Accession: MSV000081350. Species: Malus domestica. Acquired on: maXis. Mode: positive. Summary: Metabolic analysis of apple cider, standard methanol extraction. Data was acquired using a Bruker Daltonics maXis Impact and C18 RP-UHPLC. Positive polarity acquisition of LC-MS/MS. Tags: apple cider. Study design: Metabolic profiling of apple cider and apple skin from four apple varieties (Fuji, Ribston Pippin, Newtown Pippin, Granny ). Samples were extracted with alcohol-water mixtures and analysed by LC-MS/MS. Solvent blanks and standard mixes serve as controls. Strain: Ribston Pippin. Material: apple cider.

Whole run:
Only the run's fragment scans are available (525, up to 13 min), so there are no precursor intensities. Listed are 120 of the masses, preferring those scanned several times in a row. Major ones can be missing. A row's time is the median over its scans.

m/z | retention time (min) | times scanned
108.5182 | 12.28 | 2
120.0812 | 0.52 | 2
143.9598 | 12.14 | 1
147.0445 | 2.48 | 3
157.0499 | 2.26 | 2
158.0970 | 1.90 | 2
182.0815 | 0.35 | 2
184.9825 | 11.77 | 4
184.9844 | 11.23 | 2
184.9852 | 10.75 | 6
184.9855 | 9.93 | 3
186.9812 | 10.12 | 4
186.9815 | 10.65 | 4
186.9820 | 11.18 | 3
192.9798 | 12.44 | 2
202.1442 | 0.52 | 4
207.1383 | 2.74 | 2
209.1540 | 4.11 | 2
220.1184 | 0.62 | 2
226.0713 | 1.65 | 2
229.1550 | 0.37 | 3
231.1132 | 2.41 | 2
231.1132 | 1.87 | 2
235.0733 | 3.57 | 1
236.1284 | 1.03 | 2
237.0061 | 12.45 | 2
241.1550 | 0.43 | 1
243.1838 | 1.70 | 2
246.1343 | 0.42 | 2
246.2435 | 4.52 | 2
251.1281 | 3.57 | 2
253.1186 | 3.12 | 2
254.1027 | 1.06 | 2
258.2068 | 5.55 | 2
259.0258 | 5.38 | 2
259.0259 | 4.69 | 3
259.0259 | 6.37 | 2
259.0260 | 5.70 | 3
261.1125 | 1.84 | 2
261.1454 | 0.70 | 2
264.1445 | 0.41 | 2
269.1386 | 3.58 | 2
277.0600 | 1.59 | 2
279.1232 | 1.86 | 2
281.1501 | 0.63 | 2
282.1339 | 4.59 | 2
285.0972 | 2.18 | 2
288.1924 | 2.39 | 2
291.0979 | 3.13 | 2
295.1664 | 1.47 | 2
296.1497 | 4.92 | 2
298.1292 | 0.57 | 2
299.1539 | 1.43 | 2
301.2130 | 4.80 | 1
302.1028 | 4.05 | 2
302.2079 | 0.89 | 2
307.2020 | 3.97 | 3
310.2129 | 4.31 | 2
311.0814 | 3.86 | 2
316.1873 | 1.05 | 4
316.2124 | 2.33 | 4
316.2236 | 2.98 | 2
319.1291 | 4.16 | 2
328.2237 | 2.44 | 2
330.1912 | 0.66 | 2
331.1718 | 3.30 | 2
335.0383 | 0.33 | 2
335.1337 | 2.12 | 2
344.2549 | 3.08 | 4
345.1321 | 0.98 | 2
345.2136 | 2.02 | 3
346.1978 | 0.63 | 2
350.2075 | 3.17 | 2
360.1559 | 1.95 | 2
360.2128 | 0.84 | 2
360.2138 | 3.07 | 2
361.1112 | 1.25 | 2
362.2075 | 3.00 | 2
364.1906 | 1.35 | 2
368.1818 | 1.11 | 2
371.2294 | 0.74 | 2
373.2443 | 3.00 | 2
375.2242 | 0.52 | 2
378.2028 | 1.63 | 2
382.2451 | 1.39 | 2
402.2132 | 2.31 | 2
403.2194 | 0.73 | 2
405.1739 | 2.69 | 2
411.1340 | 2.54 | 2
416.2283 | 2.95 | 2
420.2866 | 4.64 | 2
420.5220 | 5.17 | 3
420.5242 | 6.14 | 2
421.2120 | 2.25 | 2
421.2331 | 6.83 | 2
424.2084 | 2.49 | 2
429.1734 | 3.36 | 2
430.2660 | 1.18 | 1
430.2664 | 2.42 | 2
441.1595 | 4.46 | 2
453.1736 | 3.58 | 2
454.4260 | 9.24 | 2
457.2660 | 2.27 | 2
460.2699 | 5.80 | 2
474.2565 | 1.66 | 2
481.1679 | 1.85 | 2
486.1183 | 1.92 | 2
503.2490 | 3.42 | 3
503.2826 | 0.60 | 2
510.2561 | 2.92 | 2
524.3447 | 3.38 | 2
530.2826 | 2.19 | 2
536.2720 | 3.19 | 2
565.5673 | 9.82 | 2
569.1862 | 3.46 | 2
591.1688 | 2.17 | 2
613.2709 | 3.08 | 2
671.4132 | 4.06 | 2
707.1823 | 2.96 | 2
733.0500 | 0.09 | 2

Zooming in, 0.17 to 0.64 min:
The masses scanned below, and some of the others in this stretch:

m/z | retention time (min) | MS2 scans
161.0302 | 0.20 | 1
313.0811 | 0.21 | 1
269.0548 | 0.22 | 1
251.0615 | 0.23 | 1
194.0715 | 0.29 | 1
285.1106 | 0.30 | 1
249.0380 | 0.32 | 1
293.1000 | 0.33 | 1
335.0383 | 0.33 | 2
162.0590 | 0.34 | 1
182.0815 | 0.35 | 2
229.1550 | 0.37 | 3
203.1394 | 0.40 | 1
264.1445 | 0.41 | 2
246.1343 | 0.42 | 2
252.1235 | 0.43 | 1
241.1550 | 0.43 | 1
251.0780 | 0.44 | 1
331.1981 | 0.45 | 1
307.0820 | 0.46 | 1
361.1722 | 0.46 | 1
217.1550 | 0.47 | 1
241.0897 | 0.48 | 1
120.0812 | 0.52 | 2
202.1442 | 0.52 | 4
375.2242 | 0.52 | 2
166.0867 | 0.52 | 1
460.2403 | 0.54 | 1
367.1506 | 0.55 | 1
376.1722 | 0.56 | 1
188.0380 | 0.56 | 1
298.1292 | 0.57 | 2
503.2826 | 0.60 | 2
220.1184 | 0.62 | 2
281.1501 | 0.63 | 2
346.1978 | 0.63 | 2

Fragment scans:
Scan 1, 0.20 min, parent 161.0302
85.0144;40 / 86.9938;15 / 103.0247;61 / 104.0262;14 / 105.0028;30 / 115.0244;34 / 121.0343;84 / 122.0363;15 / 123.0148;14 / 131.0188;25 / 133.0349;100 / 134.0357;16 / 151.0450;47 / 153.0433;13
Probably not a sample metabolite as such: magnesium adduct ion, MgC4H9O5+.

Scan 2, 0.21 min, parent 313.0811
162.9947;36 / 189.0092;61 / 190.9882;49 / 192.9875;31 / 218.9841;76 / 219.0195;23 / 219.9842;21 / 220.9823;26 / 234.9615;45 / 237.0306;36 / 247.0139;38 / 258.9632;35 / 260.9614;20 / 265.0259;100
Likely metal adduct ion. This scan alone may not settle the call.

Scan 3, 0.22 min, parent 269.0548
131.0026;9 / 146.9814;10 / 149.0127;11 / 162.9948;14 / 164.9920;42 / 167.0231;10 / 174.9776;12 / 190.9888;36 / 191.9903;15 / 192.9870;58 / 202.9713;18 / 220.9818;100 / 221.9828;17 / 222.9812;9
Likely metal adduct ion. This scan alone may not settle the call.

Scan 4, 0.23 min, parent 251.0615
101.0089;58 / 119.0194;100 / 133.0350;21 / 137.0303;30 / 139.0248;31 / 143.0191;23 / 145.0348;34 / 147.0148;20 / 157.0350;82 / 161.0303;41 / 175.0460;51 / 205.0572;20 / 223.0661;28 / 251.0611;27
Losses from the precursor: CO to 223.0661, CH2O2 to 205.0572, C5H8O4 to 119.0194.

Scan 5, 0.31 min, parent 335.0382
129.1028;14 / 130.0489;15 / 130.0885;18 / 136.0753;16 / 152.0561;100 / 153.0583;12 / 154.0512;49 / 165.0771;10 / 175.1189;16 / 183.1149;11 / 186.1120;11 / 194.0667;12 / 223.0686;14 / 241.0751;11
Fragments with one fitting formula: 129.1028 C6H13N2O+.

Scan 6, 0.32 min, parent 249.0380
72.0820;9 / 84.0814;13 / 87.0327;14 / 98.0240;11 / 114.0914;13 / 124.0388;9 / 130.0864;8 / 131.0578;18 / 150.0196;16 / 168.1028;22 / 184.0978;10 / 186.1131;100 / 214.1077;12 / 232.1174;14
Fragments with one fitting formula: 98.0240 C4H4NO2+.

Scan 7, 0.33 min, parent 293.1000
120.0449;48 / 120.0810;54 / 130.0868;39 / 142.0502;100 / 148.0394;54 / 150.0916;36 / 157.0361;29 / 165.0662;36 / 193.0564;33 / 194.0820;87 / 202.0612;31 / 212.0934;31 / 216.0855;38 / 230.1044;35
Fragments with one fitting formula: 150.0916 C9H12NO+, 142.0502 C6H8NO3+, 130.0868 C6H12NO2+, 120.0810 C8H10N+.

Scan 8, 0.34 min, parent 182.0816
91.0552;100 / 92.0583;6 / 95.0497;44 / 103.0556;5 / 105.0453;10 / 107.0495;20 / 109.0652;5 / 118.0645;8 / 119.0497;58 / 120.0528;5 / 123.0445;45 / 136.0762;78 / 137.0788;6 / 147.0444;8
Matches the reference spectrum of Tyrosine. Formula C9H11NO3, ion [M+H]+, structure NC(Cc1ccc(O)cc1)C(=O)O. Class: Organic acids and derivatives > Carboxylic acids and derivatives.
Peak assignments:
- 91.0552 = C7H7+ benzyl/tropylium
- 95.0497 = C6H7O+ (piece *c1ccc(O)cc1)
- 103.0556 = C8H7+ (CH5NO3 lost)
- 107.0495 = C7H7O+ hydroxybenzyl
- 109.0652 = C7H9O+ (piece *Cc1ccc(O)cc1)
- 119.0497 = C8H7O+ (CH5NO2 lost)
- 123.0445 = C7H7O2+ (C2H5NO lost)
- 136.0762 = C8H10NO+ tyrosine immonium
- 147.0444 = C9H7O2+ (H2O + NH3 lost)

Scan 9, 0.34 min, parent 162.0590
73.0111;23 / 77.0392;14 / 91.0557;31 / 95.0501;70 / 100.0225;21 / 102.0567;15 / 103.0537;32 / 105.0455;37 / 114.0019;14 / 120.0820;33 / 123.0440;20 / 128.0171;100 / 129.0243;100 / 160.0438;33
The ion is C6H12NO2S+. Likely class: Carboxylic acids and derivatives.
Peak assignments:
- 73.0111 = C3H5S+ (C3H7NO2 lost)
- 77.0392 = C6H5+
- 95.0501 = C6H7O+
- 100.0225 = C4H6NS+ (C2H6O2 lost)
- 114.0019 = C4H4NOS+
- 128.0171 = C5H6NOS+
Structure candidates for C6H11NO2S [M+H]+, most likely first:
- 2-methyl-1,3-thiazinane-4-carboxylic acid, CC1NC(C(=O)O)CCS1: 0.08
- 2-(ethenylamino)-4-sulfanylbutanoic acid, C=CNC(CCS)C(=O)O: 0.03
- 2-amino-4-ethenylsulfanylbutanoic acid, C=CSCCC(N)C(=O)O: 0.03
- none of these: 0.86

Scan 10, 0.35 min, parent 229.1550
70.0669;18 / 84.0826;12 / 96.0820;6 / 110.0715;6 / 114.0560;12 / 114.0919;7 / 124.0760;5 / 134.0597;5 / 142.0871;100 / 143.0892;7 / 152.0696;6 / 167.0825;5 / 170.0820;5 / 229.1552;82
[M]+ of C11H21N2O3; best candidate, uncertain: Tmap, CC(C(=O)N1CCCC1C(=O)[O-])[N+](C)(C)C.
Peak assignments:
- 96.0820 = C6H10N+
- 114.0560 = C5H8NO2+
- 114.0919 = C6H12NO+
- 124.0760 = C7H10NO+
- 134.0597 = C8H8NO+
- 142.0871 = C7H12NO2+ (C4H9NO lost)
- 167.0825 = C8H11N2O2+
- 170.0820 = C8H12NO3+ (C3H9N lost)
- 229.1552 = precursor
Structure candidates for C11H20N2O3 [M]+, most likely first:
- Tmap, CC(C(=O)N1CCCC1C(=O)[O-])[N+](C)(C)C: 0.57
- none of these: 0.43

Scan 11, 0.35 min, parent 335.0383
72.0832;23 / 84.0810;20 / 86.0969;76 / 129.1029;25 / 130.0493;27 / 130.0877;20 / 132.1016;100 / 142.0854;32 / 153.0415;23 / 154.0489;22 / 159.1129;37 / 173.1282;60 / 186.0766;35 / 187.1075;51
Fragments with one fitting formula: 129.1029 C6H13N2O+, 86.0969 C5H12N+, 84.0810 C5H10N+.

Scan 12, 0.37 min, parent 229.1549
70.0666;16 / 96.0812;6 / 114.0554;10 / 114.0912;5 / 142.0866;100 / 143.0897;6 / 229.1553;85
[M]+ of C11H21N2O3; best candidate, uncertain: Tmap, CC(C(=O)N1CCCC1C(=O)[O-])[N+](C)(C)C.
Peak assignments:
- 96.0812 = C6H10N+
- 114.0554 = C5H8NO2+
- 114.0912 = C6H12NO+
- 142.0866 = C7H12NO2+ (C4H9NO lost)
- 229.1553 = precursor
Structure candidates, most likely first:
- Tmap, CC(C(=O)N1CCCC1C(=O)[O-])[N+](C)(C)C as [M]+: 0.68
- C[N+](C)(C)CCC(=O)N1CCCC1C(=O)O as [M]+ (in silico): 0.03
- none of these: 0.29

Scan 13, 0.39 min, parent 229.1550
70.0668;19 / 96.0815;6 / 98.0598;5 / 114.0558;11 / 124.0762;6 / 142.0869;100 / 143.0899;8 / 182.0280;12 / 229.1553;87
[M]+ of C11H21N2O3; best candidate, uncertain: Tmap, CC(C(=O)N1CCCC1C(=O)[O-])[N+](C)(C)C.
Peak assignments:
- 96.0815 = C6H10N+
- 98.0598 = C5H8NO+
- 114.0558 = C5H8NO2+
- 124.0762 = C7H10NO+
- 142.0869 = C7H12NO2+ (C4H9NO lost)
- 229.1553 = precursor
Structure candidates for C11H20N2O3 [M]+, most likely first:
- Tmap, CC(C(=O)N1CCCC1C(=O)[O-])[N+](C)(C)C: 0.65
- none of these: 0.35

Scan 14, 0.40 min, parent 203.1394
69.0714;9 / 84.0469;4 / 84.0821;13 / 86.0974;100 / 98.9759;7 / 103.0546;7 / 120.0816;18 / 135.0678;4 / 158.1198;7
Likely formula C9H18N2O3 ([M+H]+, ion C9H19N2O3+). Likely class: Carboxylic acids and derivatives.
Peak assignments:
- 84.0821 = C5H10N+
- 86.0974 = C5H12N+
- 103.0546 = C8H7+
- 120.0816 = C8H10N+

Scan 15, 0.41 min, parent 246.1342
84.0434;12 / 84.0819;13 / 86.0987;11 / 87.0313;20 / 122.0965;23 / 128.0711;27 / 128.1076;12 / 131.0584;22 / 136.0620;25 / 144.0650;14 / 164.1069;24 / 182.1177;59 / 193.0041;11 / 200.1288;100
Likely formula C11H19NO5 ([M+H]+, ion C11H20NO5+). Likely class: Carboxylic acids and derivatives.
Peak assignments:
- 84.0819 = C5H10N+
- 122.0965 = C8H12N+
- 128.0711 = C6H10NO2+
- 128.1076 = C7H14NO+
- 144.0650 = C6H10NO3+
- 164.1069 = C10H14NO+
- 182.1177 = C10H16NO2+ (CH2O2 + H2O lost)
- 200.1288 = C10H18NO3+ (CH2O2 lost)
Structure candidates for C11H19NO5 [M+H]+, most likely first:
- CC(C)CC(C(=O)O)N1CC(O)CC1C(=O)O: 0.41
- CC(=O)C(CCC(=O)O)NC(C(=O)O)C(C)C (in silico): 0.03
- none of these: 0.56

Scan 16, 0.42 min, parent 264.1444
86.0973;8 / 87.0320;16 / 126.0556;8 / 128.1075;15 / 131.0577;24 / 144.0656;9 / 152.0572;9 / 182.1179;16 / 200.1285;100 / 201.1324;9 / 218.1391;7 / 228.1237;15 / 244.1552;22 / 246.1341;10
Likely formula C11H21NO6 ([M+H]+, ion C11H22NO6+). Likely class: Carboxylic acids and derivatives.
Peak assignments:
- 86.0973 = C5H12N+
- 126.0556 = C6H8NO2+
- 128.1075 = C7H14NO+
- 144.0656 = C6H10NO3+
- 182.1179 = C10H16NO2+
- 200.1285 = C10H18NO3+ (CH2O2 + H2O lost)
- 218.1391 = C10H20NO4+ (CH2O2 lost)
- 228.1237 = C11H18NO4+ (2 H2O lost)
- 246.1341 = C11H20NO5+ (H2O lost)
Structure candidates for C11H21NO6 [M+H]+, most likely first:
- CC(C)CC(NCC(=O)C(O)C(O)CO)C(=O)O: 0.19
- CC(C)CC(NCC1(O)OCC(O)C1O)C(=O)O (in silico): 0.16
- none of these: 0.65

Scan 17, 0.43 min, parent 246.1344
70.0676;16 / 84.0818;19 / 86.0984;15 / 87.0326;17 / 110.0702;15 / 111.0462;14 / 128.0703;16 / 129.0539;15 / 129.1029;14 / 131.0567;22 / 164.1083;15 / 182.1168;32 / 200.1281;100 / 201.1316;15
Appears at about the same time as scan 16, and the two masses fit one molecule, C11H21NO6, as [M+H]+ there and [M+H-H2O]+ here. The ion is then C11H20NO5+.
Peak assignments:
- 84.0818 = C5H10N+
- 128.0703 = C6H10NO2+
- 164.1083 = C10H14NO+
- 200.1281 = C10H18NO3+ (CH2O2 lost)

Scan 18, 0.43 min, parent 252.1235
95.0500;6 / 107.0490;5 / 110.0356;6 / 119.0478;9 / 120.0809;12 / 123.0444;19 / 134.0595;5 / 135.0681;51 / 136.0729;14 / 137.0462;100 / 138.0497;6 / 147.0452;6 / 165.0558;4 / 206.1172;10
Likely formula C13H17NO4 ([M+H]+, ion C13H18NO4+).

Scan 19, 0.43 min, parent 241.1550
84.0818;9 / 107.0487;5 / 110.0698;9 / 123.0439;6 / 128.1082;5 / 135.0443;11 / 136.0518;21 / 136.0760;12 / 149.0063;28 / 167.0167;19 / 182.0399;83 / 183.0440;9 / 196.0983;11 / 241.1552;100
The ion is C12H21N2O3+. This scan alone may not settle the call.

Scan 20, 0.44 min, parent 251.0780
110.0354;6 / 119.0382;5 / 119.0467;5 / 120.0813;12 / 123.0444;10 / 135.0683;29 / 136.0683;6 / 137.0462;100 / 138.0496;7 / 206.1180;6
Likely formula C10H10N4O4 ([M+H]+, ion C10H11N4O4+).
Peak assignments:
- 110.0354 = C4H4N3O+
- 120.0813 = C8H10N+
- 123.0444 = C7H7O2+
- 135.0683 = C8H9NO+•
- 137.0462 = C5H5N4O+
Structure candidates, most likely first:
- Allopurinol riboside, OCC1OC(n2ncc3c(O)ncnc32)C(O)C1O as [M+H-H2O]+: 0.09
- O=c1[nH]cnc2c1ncn2C1OC(CO)=CC1O as [M+H]+: 0.04
- none of these: 0.87

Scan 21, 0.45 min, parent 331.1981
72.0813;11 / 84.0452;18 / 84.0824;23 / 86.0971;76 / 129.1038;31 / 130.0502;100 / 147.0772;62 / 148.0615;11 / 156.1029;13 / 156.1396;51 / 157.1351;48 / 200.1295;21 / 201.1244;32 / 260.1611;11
Best ion formula, uncertain: C14H27N4O5+.
Peak assignments:
- 72.0813 = C4H10N+
- 84.0452 = C4H6NO+
- 86.0971 = C5H12N+
- 130.0502 = C5H8NO3+
- 147.0772 = C5H11N2O3+
- 148.0615 = C5H10NO4+
- 156.1029 = C8H14NO2+
- 156.1396 = C9H18NO+
- 200.1295 = C10H18NO3+
- 201.1244 = C9H17N2O3+
- 260.1611 = C11H22N3O4+ (C3H5NO lost)

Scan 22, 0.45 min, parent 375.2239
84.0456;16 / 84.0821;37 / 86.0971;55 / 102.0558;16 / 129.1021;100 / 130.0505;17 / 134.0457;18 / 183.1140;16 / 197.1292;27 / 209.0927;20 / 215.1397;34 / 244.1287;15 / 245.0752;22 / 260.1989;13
Best ion formula, uncertain: C16H31N4O6+. This scan alone may not settle the call.
Peak assignments:
- 84.0456 = C4H6NO+
- 86.0971 = C5H12N+
- 102.0558 = C4H8NO2+
- 129.1021 = C6H13N2O+
- 130.0505 = C5H8NO3+
- 134.0457 = C4H8NO4+
- 183.1140 = C9H15N2O2+
- 197.1292 = C10H17N2O2+
- 215.1397 = C10H19N2O3+

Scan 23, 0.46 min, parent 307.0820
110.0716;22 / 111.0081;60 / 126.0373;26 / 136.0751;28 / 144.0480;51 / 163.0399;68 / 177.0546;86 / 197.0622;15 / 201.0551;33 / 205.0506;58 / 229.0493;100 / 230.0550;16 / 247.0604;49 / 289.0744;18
Likely formula C15H14O7 ([M+H]+, ion C15H15O7+).
Peak assignments:
- 111.0081 = C5H3O3+
- 163.0399 = C9H7O3+
- 177.0546 = C10H9O3+
- 201.0551 = C12H9O3+
- 205.0506 = C11H9O4+
- 247.0604 = C13H11O5+ (C2H4O2 lost)

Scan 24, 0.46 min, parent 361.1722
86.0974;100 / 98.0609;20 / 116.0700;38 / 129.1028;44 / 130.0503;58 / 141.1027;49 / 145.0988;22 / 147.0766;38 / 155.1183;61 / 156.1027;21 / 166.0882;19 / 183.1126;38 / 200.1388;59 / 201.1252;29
Best ion formula, uncertain: C14H25N4O7+. The call may need more than this one scan.
Peak assignments:
- 86.0974 = C5H12N+
- 98.0609 = C5H8NO+
- 129.1028 = C6H13N2O+
- 130.0503 = C5H8NO3+
- 141.1027 = C7H13N2O+
- 147.0766 = C5H11N2O3+
- 155.1183 = C8H15N2O+
- 156.1027 = C8H14NO2+
- 183.1126 = C9H15N2O2+

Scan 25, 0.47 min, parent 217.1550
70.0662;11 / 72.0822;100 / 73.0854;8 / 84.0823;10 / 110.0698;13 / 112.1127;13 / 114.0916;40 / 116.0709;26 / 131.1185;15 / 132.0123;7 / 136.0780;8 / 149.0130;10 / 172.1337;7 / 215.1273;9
The ion is C10H21N2O3+. This scan alone may not settle the call.

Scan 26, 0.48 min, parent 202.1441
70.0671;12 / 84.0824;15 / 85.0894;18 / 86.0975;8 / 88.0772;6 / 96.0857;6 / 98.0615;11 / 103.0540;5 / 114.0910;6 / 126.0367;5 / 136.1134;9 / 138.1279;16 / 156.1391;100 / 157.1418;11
Likely formula C10H19NO3 ([M+H]+, ion C10H20NO3+). Likely class: Carboxylic acids and derivatives.
Peak assignments:
- 86.0975 = C5H12N+
- 103.0540 = C8H7+
- 114.0910 = C6H12NO+ (C4H8O2 lost)
- 136.1134 = C9H14N+
- 138.1279 = C9H16N+ (CH2O2 + H2O lost)
- 156.1391 = C9H18NO+ (CH2O2 lost)

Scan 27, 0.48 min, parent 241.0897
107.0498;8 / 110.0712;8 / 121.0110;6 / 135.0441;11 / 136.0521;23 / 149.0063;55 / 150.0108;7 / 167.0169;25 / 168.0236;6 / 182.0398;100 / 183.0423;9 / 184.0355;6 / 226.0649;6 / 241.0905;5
Fragments with one fitting formula: 110.0712 C5H8N3+, 107.0498 C7H7O+. Ranked ion formulas (unconfirmed): C12H17O3S+, score 0.25.

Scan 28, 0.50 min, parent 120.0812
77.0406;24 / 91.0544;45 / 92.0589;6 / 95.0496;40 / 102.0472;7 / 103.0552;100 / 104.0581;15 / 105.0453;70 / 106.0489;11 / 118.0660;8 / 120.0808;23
The ion is C8H10N+. May be an in-source fragment.

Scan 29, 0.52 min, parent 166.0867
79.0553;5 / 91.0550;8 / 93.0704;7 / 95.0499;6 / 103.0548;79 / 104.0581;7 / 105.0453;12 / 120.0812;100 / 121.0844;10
C9H11NO2, seen as [M+H]+. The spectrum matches Phenylalanine, NC(Cc1ccccc1)C(=O)O (MSI level 2).
Peak assignments:
- 79.0553 = C6H7+ (piece *c1ccccc1)
- 91.0550 = C7H7+ benzyl/tropylium
- 93.0704 = C7H9+ (piece *Cc1ccccc1)
- 95.0499 = C6H7O+ (C3H5NO lost)
- 103.0548 = C8H7+ (CH5NO2 lost)
- 120.0812 = C8H10N+ phenylalanine immonium

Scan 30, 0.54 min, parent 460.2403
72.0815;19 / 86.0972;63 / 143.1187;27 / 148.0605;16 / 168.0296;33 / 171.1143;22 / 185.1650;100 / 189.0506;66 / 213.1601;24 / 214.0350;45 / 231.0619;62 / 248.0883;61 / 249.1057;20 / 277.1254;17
Fragments with one fitting formula: 143.1187 C7H15N2O+, 86.0972 C5H12N+, 72.0815 C4H10N+.

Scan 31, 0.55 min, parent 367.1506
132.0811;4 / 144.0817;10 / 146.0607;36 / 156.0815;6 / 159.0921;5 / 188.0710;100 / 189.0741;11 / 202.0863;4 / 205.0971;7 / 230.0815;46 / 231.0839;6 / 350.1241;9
The ion is C17H23N2O7+.
Peak assignments:
- 132.0811 = C9H10N+
- 144.0817 = C10H10N+
- 146.0607 = C9H8NO+
- 156.0815 = C11H10N+
- 159.0921 = C10H11N2+
- 188.0710 = C11H10NO2+
- 202.0863 = C12H12NO2+
- 205.0971 = C11H13N2O2+
- 230.0815 = C13H12NO3+
- 350.1241 = C17H20NO7+ (NH3 lost)

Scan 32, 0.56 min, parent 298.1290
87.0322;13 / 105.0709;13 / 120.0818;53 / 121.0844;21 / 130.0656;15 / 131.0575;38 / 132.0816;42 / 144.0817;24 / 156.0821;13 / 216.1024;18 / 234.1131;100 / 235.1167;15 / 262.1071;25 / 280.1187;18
Likely formula C14H19NO6 ([M+H]+, ion C14H20NO6+). Likely class: Carboxylic acids and derivatives.
Peak assignments:
- 105.0709 = C8H9+
- 120.0818 = C8H10N+
- 130.0656 = C9H8N+
- 132.0816 = C9H10N+
- 144.0817 = C10H10N+
- 156.0821 = C11H10N+
- 216.1024 = C13H14NO2+
- 234.1131 = C13H16NO3+ (CH2O2 + H2O lost)
- 280.1187 = C14H18NO5+ (H2O lost)
Structure candidates for C14H19NO6 [M+H]+, most likely first:
- O=C(O)C(Cc1ccccc1)NCC1(O)OCC(O)C1O: 0.28
- O=CC(NC(Cc1ccccc1)C(=O)O)C(O)C(O)CO (in silico): 0.05
- O=C(O)C(Cc1ccccc1)N=CC(O)C(O)C(O)CO (in silico): 0.03
- none of these: 0.64

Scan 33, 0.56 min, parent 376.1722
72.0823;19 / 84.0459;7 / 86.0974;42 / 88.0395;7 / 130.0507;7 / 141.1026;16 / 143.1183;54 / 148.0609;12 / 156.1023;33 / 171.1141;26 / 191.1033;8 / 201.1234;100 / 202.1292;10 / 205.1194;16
Likely formula C15H25N3O8 ([M+H]+, ion C15H26N3O8+).
Peak assignments:
- 86.0974 = C5H12N+
- 88.0395 = C3H6NO2+
- 130.0507 = C5H8NO3+
- 141.1026 = C7H13N2O+
- 143.1183 = C7H15N2O+
- 148.0609 = C5H10NO4+
- 156.1023 = C8H14NO2+
- 171.1141 = C8H15N2O2+
- 191.1033 = C7H15N2O4+
- 201.1234 = C9H17N2O3+
- 205.1194 = C8H17N2O4+
Structure candidates for C15H25N3O8 [M+H]+, most likely first:
- Asp-Ile-Glu, CCC(C)C(NC(=O)C(N)CC(=O)O)C(=O)NC(CCC(=O)O)C(=O)O: 0.15
- Asp-Leu-Glu, CC(C)CC(NC(=O)C(N)CC(=O)O)C(=O)NC(CCC(=O)O)C(=O)O: 0.04
- none of these: 0.81

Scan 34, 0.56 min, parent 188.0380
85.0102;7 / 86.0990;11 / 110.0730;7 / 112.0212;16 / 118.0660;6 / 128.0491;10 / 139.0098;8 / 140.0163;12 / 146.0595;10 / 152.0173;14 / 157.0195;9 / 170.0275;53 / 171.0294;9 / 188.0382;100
Likely formula C7H9NO3S ([M+H]+, ion C7H10NO3S+).
Peak assignments:
- 85.0102 = C4H5S+
- 112.0212 = C5H6NS+ (C2H4O3 lost)
- 139.0098 = C6H5NOS+•
- 140.0163 = C6H6NOS+ (CH4O2 lost)
- 152.0173 = C7H6NOS+ (2 H2O lost)
- 157.0195 = C6H7NO2S+•
- 170.0275 = C7H8NO2S+ (H2O lost)
- 188.0382 = precursor
Structure candidates for C7H9NO3S [M+H]+, most likely first:
- 5-(2-hydroxyethyl)-4-methyl-1,3-thiazole-2-carboxylic acid, Cc1nc(C(=O)O)sc1CCO: 0.18
- Nc1sc(CCO)cc1C(=O)O (in silico): 0.03
- none of these: 0.79

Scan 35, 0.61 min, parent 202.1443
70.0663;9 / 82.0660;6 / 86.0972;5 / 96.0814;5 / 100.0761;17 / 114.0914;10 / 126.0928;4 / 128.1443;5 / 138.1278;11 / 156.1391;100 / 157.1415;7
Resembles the [M+H]+ spectrum of 1-Methylpiperidine-2-carboxylic acid (CN1CCCCC1C(=O)O, m/z 144.1019); the precursor differs by +C3H6O. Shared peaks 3, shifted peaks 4. Formula C10H19NO3, [M+H]+. The link is tentative.
Peak assignments:
- 70.0663 = C4H8N+
- 82.0660 = C5H8N+
- 96.0814 = C6H10N+
- 100.0761 = C5H10NO+
- 114.0914 = C6H12NO+ (C4H8O2 lost)
- 156.1391 = C9H18NO+ (CH2O2 lost)

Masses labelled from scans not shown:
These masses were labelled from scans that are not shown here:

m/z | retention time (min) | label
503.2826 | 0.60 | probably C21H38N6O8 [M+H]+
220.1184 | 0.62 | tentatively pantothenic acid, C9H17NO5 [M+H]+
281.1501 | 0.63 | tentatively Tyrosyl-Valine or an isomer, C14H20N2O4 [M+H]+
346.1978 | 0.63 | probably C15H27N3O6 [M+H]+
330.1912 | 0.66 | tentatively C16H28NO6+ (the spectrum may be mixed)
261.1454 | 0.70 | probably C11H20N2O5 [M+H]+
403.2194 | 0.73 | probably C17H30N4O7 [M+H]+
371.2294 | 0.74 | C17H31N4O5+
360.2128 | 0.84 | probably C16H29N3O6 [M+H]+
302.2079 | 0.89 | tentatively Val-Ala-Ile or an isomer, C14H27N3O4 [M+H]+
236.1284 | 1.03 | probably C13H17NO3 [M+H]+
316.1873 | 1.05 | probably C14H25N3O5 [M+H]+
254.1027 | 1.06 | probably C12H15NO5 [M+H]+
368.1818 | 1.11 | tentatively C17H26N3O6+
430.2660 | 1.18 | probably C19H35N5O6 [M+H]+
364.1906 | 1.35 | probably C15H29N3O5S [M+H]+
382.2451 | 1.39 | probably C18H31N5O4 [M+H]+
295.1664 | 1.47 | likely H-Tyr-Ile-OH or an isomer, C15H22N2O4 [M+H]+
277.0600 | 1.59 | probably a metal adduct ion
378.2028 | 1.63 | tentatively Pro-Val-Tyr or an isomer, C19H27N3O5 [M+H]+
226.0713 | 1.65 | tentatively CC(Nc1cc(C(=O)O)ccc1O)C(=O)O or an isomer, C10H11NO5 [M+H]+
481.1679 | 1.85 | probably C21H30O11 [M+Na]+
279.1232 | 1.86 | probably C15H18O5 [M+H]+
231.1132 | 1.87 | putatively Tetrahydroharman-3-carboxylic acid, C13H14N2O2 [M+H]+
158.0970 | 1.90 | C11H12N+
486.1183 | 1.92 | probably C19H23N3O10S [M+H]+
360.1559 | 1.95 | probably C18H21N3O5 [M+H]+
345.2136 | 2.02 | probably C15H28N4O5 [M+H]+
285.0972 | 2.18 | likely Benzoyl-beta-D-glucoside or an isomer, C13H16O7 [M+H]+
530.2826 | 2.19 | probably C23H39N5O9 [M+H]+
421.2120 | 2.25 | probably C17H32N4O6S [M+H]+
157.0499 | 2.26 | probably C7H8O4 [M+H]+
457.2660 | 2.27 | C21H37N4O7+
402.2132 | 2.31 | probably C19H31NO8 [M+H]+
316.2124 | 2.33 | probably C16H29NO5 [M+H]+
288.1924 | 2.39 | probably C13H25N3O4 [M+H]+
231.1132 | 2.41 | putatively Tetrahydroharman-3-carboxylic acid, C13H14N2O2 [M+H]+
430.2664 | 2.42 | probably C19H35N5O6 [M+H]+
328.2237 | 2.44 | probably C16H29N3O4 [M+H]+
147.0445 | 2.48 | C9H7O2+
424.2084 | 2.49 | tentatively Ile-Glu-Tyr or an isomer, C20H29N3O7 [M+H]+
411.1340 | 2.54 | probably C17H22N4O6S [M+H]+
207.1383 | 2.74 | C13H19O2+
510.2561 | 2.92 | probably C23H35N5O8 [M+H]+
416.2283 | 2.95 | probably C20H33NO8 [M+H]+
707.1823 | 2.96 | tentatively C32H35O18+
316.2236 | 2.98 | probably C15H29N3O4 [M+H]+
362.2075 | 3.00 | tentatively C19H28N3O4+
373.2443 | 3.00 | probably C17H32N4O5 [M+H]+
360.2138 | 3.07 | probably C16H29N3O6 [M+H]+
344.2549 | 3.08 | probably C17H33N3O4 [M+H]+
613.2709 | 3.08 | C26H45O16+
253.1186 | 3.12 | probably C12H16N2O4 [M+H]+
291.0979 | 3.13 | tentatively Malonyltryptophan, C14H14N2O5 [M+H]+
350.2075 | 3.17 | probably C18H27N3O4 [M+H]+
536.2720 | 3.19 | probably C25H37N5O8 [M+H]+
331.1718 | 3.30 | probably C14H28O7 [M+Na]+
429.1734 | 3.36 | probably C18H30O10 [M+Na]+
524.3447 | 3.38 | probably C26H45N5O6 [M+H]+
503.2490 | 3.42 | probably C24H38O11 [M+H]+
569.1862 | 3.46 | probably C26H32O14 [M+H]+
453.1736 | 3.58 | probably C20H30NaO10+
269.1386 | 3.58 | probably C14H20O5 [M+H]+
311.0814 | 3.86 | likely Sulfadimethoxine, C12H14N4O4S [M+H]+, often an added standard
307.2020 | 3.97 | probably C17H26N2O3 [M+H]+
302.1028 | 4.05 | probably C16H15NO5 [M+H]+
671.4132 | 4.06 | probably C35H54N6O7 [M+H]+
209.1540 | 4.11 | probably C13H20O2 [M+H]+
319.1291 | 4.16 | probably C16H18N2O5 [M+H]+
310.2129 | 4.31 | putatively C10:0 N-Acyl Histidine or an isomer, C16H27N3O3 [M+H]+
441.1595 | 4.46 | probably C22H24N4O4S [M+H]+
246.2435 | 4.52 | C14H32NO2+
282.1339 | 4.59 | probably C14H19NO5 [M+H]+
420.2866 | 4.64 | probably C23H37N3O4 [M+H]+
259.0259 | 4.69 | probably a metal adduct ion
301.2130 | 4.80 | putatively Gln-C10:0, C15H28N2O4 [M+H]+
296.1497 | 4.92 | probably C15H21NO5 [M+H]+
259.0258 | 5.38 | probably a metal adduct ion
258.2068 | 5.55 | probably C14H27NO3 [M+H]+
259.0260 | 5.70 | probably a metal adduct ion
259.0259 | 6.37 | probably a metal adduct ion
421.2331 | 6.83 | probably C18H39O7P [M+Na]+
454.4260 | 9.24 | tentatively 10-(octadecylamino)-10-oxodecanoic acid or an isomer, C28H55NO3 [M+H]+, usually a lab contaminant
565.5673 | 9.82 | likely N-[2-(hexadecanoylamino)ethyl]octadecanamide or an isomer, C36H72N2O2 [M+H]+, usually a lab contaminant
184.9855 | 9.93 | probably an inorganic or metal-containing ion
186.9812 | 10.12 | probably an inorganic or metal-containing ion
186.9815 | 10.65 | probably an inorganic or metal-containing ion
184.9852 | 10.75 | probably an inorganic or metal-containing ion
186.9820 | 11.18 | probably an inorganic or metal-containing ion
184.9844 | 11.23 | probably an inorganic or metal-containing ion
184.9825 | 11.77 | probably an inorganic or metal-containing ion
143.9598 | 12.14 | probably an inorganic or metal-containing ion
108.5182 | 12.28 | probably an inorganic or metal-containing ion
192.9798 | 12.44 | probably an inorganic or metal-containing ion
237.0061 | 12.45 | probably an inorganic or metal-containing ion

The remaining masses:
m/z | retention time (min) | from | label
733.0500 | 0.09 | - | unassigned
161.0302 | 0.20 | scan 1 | probably a magnesium adduct ion
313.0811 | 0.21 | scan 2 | probably a metal adduct ion
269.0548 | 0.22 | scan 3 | probably a metal adduct ion
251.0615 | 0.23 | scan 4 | unassigned
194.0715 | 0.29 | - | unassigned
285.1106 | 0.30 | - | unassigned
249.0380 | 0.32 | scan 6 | unassigned
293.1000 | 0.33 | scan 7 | unassigned
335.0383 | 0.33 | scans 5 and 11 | unassigned
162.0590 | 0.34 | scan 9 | C6H12NO2S+
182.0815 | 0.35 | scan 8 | putatively Tyrosine, C9H11NO3 [M+H]+
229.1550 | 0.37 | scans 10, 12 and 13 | tentatively Tmap, C11H21N2O3 [M]+
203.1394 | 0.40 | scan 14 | probably C9H18N2O3 [M+H]+
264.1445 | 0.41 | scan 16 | probably C11H21NO6 [M+H]+
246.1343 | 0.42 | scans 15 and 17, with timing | probably [M+H-H2O]+ of the molecule that gives 264.1445 (C11H21NO6)
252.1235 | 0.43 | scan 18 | probably C13H17NO4 [M+H]+
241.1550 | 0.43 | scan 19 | probably C12H21N2O3+
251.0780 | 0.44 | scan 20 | probably C10H10N4O4 [M+H]+
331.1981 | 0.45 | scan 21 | tentatively C14H27N4O5+
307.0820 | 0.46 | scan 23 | probably C15H14O7 [M+H]+
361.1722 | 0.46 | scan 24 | tentatively C14H25N4O7+
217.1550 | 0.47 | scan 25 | probably C10H21N2O3+
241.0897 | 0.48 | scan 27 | unassigned
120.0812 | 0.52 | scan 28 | probably C8H10N+
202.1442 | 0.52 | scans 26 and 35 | probably C10H19NO3 [M+H]+
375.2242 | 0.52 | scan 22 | tentatively C16H31N4O6+
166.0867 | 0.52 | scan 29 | putatively Phenylalanine, C9H11NO2 [M+H]+
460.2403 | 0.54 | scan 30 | unassigned
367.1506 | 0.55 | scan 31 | C17H23N2O7+
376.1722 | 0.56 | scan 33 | probably C15H25N3O8 [M+H]+
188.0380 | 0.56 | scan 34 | probably C7H9NO3S [M+H]+
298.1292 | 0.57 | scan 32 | probably C14H19NO6 [M+H]+
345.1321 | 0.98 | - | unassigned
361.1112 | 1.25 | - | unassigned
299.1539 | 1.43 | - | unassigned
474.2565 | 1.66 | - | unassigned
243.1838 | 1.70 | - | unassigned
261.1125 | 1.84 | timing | probably [M+H-H2O]+ of the molecule that gives 279.1232 (C15H18O5)
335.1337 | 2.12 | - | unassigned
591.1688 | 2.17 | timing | probably [2M+Na]+ of the molecule that gives 285.0972 (likely Benzoyl-beta-D-glucoside or an isomer)
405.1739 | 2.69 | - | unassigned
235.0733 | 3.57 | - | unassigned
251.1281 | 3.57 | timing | probably [M+H-H2O]+ of the molecule that gives 269.1386 (C14H20O5)
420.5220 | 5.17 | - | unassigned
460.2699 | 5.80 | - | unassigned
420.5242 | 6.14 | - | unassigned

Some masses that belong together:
- At 0.41 min, 2 masses probably come from one molecule, C11H21NO6: 264.1445 [M+H]+ and 246.1343 [M+H-H2O]+.
- At 1.86 min, 2 masses probably come from one molecule, C15H18O5: 279.1232 [M+H]+ and 261.1125 [M+H-H2O]+.
- At 2.18 min, 2 masses probably come from one molecule, likely Benzoyl-beta-D-glucoside or an isomer (C13H16O7): 285.0972 [M+H]+ and 591.1688 [2M+Na]+.
- At 3.58 min, 2 masses probably come from one molecule, C14H20O5: 269.1386 [M+H]+ and 251.1281 [M+H-H2O]+.